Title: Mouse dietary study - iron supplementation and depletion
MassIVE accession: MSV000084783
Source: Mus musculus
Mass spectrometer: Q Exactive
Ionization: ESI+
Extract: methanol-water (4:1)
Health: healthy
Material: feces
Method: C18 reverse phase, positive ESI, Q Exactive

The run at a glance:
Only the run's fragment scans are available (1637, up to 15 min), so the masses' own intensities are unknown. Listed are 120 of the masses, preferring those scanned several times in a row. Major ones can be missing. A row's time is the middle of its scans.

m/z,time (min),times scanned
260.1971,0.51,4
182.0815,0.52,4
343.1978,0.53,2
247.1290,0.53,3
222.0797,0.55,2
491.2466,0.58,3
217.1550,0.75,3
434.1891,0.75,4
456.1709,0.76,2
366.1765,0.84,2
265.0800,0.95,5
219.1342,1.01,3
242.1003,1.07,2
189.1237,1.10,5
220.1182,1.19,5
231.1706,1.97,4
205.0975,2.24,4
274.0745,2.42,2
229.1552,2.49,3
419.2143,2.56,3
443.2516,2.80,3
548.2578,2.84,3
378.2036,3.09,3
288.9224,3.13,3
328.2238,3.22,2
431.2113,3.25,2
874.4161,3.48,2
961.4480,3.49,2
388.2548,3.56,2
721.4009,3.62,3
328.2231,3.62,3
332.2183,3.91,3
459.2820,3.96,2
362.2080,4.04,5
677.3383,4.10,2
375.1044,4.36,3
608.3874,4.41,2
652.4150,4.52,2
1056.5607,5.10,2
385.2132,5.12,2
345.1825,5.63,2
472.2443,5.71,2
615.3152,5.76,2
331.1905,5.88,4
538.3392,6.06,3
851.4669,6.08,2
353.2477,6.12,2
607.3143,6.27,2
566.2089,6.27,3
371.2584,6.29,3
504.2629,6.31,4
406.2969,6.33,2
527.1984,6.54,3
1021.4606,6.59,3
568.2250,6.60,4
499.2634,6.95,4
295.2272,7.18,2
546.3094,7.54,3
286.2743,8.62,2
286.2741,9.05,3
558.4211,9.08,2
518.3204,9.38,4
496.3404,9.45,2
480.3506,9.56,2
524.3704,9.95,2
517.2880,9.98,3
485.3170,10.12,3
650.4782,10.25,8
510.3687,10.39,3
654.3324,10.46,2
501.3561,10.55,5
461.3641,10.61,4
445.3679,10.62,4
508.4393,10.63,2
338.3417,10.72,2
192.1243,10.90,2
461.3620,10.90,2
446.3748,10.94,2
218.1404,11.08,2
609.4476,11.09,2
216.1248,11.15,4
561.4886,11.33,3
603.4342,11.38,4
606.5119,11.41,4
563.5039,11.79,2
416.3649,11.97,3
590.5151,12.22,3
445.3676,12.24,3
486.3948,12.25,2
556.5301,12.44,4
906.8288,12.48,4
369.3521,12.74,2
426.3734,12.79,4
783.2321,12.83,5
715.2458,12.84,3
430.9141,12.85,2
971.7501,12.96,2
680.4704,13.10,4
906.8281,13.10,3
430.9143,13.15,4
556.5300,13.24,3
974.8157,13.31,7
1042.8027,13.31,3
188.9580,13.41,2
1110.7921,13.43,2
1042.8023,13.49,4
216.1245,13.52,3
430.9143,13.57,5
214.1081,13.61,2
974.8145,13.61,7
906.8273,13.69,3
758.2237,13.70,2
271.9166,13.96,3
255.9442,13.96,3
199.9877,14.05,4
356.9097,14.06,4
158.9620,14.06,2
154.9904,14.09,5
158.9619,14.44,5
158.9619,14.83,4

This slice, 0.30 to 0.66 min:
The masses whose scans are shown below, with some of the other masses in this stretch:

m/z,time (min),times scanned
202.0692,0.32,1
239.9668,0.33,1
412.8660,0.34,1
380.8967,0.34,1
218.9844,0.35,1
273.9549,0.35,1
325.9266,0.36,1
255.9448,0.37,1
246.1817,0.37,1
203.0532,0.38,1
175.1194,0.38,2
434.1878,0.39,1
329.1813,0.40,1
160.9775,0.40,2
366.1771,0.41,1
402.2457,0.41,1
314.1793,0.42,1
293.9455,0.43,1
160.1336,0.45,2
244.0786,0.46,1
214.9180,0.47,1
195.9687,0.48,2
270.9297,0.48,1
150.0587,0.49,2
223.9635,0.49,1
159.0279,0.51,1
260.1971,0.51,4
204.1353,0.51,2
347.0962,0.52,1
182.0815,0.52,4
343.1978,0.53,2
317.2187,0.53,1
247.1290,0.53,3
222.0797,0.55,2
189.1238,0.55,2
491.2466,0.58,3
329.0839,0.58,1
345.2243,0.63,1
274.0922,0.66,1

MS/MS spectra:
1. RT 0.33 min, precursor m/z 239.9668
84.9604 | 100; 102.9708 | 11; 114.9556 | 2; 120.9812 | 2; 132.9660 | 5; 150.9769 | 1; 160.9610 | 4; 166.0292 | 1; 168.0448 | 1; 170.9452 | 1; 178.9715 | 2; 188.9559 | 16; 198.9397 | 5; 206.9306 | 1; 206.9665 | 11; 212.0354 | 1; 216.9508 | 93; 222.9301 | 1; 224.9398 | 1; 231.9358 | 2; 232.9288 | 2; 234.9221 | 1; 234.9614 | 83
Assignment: Reads as inorganic or metal-containing ion. Estimated probability 0.80.

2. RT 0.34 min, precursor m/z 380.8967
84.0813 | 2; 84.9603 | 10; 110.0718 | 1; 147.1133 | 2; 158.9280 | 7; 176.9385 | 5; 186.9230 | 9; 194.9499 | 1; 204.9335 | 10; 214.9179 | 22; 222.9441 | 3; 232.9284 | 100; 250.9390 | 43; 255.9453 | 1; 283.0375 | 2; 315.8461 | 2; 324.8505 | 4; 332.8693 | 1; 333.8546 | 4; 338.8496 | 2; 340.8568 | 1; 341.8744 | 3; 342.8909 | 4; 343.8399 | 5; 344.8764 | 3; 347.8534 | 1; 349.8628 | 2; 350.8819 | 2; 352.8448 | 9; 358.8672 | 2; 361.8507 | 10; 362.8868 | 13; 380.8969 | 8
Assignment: Reads as inorganic or metal-containing ion. Estimated probability 0.80.

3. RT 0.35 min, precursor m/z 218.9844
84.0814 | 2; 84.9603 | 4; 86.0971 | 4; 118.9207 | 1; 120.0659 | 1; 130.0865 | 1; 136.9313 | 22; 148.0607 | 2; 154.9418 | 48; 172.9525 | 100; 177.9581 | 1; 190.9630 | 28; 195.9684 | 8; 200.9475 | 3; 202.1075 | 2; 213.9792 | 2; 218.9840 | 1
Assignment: Reads as inorganic or metal-containing ion. Estimated probability 0.80.

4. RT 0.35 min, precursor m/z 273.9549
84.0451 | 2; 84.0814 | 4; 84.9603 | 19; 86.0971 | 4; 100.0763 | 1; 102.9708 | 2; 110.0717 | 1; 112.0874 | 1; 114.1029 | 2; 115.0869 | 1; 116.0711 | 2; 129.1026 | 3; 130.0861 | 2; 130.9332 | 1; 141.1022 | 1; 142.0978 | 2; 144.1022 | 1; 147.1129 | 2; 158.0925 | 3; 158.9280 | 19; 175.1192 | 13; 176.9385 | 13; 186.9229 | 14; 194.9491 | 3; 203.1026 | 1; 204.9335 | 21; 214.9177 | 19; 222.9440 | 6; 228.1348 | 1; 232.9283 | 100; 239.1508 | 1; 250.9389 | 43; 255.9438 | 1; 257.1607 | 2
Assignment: Reads as inorganic or metal-containing ion. Estimated probability 0.80.

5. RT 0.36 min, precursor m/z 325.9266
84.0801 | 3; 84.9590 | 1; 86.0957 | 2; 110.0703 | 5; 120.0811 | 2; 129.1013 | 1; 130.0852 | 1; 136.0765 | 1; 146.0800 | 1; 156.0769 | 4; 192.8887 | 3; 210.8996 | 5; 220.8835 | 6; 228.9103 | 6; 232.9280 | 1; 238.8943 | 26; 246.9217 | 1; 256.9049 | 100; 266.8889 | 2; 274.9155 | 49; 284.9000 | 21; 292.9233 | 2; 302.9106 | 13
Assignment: Reads as inorganic or metal-containing ion. Estimated probability 0.80.

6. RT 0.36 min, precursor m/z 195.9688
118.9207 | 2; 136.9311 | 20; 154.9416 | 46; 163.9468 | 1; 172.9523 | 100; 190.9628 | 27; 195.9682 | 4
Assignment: Reads as inorganic or metal-containing ion. Estimated probability 0.80.

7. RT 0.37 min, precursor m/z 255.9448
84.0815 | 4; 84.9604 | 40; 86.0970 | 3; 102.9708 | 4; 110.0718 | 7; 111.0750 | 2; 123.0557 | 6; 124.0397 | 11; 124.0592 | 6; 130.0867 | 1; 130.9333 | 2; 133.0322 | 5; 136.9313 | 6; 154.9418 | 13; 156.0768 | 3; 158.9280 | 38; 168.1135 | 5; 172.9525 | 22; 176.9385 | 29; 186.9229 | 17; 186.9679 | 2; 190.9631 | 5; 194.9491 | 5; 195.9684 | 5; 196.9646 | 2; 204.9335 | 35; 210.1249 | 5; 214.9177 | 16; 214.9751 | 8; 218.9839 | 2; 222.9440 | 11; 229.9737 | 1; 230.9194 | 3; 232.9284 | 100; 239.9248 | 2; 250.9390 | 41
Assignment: Reads as inorganic or metal-containing ion. Estimated probability 0.80.

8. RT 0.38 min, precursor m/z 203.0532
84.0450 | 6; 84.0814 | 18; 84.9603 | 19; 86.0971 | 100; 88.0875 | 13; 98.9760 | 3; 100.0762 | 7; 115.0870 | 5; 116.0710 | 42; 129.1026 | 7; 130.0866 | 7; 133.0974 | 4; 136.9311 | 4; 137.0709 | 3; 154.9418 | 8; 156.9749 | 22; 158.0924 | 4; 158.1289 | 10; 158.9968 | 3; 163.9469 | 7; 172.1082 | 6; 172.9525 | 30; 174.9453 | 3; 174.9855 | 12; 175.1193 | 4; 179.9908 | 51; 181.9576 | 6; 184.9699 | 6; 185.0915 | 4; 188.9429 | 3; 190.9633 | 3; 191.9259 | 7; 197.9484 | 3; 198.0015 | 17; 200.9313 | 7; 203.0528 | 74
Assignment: Small ions: 84.0450 C4H6NO+. No formula scored well. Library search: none.

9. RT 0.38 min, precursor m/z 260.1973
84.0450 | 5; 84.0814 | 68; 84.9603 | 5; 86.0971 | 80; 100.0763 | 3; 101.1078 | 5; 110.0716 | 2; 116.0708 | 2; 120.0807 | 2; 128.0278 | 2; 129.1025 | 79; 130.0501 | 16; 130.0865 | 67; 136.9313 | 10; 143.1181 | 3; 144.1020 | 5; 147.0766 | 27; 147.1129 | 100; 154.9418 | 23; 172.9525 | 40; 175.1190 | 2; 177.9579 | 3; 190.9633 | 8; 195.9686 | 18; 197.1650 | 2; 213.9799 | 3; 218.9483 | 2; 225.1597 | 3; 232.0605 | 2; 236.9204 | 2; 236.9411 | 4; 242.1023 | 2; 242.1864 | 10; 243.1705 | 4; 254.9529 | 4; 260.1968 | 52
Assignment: Mass differences fit H2O to 242.1864. Ion C12H26N3O3+, likely [M+H]+ of C12H25N3O3; structure open. Estimated probability 0.96. Likely class: Carboxylic acids and derivatives.
Chance of each structure for C12H25N3O3 [M+H]+: 20% isoleucyl-lysine, CCC(C)C(N)C(=O)NC(CCCCN)C(=O)O | 12% leucyllysine, CC(C)CC(N)C(=O)NC(CCCCN)C(=O)O | 68% not listed

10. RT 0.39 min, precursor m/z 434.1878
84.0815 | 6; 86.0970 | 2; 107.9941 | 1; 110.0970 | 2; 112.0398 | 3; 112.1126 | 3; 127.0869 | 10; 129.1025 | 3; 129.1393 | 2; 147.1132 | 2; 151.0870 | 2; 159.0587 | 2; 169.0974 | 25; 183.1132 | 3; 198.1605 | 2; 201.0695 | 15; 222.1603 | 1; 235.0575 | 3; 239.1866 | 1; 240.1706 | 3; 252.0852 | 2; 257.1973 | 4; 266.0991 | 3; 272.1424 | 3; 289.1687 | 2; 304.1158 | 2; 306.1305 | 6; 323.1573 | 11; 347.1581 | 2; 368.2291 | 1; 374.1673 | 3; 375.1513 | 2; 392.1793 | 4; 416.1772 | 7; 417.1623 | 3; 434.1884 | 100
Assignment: Mass differences fit NH3 to 417.1623, H2O to 416.1772, C2H2O to 392.1793, C2H4O2 to 374.1673. Ion C17H32N5O4S2+, likely [M+H]+ of C17H31N5O4S2; structure open. Estimated probability 0.85. Likely class: Carboxylic acids and derivatives.

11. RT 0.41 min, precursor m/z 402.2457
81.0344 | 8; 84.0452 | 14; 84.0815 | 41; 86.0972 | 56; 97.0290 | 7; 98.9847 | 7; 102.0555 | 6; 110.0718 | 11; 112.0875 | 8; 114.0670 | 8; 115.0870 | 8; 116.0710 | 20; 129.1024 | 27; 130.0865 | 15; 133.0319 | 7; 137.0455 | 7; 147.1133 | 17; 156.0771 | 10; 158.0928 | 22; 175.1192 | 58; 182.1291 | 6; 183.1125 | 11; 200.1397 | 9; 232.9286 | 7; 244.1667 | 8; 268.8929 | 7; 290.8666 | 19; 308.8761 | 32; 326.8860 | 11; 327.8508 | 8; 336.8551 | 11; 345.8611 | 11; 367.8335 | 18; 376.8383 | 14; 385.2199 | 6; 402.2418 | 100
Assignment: Mass differences fit NH3 to 385.2199. Small ions: 158.0928 C6H12N3O2+, 129.1024 C6H13N2O+, 116.0710 C5H10NO2+, 86.0972 C5H12N+, 84.0815 C5H10N+. Commonly read as 86.0972 (leucine or isoleucine immonium), 84.0815 (lysine or pipecolate immonium), though other structures fit. No formula scored well. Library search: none.

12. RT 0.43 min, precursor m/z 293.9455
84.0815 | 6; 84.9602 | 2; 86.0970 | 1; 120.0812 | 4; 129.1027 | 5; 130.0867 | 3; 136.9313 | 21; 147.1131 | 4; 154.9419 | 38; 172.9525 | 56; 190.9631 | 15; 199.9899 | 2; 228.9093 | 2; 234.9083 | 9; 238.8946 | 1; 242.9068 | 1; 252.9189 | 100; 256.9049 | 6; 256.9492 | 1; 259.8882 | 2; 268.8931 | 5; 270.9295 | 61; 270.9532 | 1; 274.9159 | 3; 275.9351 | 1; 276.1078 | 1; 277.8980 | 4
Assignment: Reads as inorganic or metal-containing ion. Estimated probability 0.80.

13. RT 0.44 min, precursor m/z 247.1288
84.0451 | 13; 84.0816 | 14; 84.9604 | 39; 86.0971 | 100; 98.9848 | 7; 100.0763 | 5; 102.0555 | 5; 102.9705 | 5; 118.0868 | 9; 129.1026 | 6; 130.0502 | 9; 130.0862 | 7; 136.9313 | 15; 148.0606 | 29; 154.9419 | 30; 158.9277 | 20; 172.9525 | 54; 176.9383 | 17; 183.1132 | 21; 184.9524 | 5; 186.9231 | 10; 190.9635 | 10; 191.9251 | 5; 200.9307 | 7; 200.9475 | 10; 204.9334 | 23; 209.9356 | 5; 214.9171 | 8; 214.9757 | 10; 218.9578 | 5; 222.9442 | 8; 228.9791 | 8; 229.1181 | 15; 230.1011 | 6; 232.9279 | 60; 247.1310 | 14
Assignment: Mass differences fit H2O to 229.1181, CH2O2 + H2O to 183.1132. Ion formula probably C10H19N2O5+. Much of the strong signal is not assigned to this ion.

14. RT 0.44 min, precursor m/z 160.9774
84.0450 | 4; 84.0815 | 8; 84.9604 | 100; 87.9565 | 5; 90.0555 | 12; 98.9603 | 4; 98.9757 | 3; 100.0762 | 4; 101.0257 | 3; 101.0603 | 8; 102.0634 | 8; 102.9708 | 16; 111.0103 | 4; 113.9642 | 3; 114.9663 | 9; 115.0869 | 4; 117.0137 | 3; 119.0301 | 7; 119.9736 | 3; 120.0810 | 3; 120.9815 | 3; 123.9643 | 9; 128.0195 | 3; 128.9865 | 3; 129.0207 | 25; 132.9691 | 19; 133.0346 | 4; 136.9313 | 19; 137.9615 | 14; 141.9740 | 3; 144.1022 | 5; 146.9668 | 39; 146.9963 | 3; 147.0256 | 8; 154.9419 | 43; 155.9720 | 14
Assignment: Reads as inorganic or metal-containing ion. Estimated probability 0.80.

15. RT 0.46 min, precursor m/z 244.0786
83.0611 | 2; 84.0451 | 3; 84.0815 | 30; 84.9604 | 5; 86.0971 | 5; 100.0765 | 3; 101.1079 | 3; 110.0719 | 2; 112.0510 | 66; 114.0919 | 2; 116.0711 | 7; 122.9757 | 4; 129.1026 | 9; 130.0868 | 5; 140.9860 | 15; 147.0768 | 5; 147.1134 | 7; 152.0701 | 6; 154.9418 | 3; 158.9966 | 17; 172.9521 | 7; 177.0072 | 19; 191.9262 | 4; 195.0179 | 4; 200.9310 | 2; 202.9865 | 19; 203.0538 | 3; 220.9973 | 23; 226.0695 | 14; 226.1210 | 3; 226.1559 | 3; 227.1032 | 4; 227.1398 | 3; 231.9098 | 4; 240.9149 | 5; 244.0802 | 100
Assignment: Mass differences fit H2O to 226.0695. Ion formula C8H15NNaO6+; adduct and structure open. A better scan would help confirm this.

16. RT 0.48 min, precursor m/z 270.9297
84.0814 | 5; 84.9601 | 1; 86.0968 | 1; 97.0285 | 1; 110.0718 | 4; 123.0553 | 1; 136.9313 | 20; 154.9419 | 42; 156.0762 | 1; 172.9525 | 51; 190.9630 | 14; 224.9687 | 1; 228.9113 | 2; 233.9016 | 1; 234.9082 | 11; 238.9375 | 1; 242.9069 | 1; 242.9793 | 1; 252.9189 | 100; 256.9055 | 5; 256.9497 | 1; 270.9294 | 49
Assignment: Reads as inorganic or metal-containing ion. Estimated probability 0.80.

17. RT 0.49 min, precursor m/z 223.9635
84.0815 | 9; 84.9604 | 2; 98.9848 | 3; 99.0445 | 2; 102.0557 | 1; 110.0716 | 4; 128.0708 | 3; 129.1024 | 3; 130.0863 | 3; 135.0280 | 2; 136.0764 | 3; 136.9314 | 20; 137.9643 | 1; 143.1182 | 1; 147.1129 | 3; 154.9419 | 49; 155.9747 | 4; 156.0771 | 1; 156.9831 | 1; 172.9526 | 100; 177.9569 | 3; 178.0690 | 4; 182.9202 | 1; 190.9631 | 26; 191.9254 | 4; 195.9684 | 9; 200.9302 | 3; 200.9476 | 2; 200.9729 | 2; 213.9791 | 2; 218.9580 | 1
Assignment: Reads as inorganic or metal-containing ion. Estimated probability 0.80.

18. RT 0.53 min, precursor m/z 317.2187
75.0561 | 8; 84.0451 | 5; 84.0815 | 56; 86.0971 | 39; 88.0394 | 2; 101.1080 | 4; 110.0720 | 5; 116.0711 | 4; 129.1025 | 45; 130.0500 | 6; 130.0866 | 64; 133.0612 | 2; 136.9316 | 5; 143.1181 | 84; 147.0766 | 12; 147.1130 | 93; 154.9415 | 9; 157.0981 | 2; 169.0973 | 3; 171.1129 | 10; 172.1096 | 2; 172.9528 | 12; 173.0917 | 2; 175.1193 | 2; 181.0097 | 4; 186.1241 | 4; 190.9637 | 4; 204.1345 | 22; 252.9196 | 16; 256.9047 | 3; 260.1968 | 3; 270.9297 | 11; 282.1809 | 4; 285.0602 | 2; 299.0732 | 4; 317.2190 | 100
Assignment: Ion C14H29N4O4+, likely [M+H]+ of C14H28N4O4; structure open. Estimated probability 0.97. Likely class: Polypeptides.
Chance of each structure for C14H28N4O4 [M+H]+: 9% leucylglycyllysine, CC(C)CC(N)C(=O)NCC(=O)NC(CCCCN)C(=O)O | 7% isoleucylglycyllysine, CCC(C)C(N)C(=O)NCC(=O)NC(CCCCN)C(=O)O | 4% glycylisoleucyllysine, CCC(C)C(NC(=O)CN)C(=O)NC(CCCCN)C(=O)O | 80% not listed

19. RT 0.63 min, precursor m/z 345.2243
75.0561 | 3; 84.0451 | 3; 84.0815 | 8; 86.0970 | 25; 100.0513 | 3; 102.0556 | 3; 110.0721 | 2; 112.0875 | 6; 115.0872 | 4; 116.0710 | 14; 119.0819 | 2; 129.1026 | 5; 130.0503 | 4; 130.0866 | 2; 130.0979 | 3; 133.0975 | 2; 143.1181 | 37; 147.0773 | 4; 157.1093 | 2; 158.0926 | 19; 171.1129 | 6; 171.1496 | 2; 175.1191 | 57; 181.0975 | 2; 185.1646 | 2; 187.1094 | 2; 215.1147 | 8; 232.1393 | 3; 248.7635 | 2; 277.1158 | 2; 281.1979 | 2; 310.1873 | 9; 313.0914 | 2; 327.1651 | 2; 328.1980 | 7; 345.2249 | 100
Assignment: Mass differences fit NH3 to 328.1980, H2O + NH3 to 310.1873. [M+H]+ of C14H28N6O4; a weak lead is Gly-Ile-Arg, CCC(C)C(NC(=O)CN)C(=O)NC(CCCN=C(N)N)C(=O)O or something close to it. Estimated probability 0.51.

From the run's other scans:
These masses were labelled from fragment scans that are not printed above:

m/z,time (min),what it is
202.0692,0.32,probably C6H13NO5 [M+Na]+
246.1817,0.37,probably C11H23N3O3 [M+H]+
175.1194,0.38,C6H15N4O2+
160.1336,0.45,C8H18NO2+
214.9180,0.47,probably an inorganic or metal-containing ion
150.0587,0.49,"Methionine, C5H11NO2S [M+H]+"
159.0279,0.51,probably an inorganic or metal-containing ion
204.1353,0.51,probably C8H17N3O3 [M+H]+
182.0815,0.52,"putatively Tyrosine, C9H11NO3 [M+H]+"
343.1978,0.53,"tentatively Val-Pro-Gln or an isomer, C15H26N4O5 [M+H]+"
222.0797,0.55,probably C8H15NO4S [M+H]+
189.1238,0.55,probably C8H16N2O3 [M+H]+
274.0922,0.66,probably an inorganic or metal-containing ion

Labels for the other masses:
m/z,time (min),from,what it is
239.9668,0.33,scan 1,probably an inorganic or metal-containing ion
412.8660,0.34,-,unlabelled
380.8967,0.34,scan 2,probably an inorganic or metal-containing ion
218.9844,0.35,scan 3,probably an inorganic or metal-containing ion
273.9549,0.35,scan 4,probably an inorganic or metal-containing ion
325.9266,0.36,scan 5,probably an inorganic or metal-containing ion
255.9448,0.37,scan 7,probably an inorganic or metal-containing ion
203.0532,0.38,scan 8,unlabelled
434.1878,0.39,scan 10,probably C17H31N5O4S2 [M+H]+
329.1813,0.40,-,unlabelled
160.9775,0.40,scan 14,probably an inorganic or metal-containing ion
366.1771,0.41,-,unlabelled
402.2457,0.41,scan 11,unlabelled
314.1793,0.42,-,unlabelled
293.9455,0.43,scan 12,probably an inorganic or metal-containing ion
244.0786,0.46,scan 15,probably C8H15NNaO6+
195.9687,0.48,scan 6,probably an inorganic or metal-containing ion
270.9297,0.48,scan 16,probably an inorganic or metal-containing ion
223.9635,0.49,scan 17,probably an inorganic or metal-containing ion
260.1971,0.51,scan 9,probably C12H25N3O3 [M+H]+
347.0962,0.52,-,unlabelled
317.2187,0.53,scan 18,probably C14H28N4O4 [M+H]+
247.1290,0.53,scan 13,tentatively C10H19N2O5+ (the spectrum may be mixed)
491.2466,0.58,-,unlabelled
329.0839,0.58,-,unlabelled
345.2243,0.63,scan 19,"tentatively Gly-Ile-Arg or an isomer, C14H28N6O4 [M+H]+"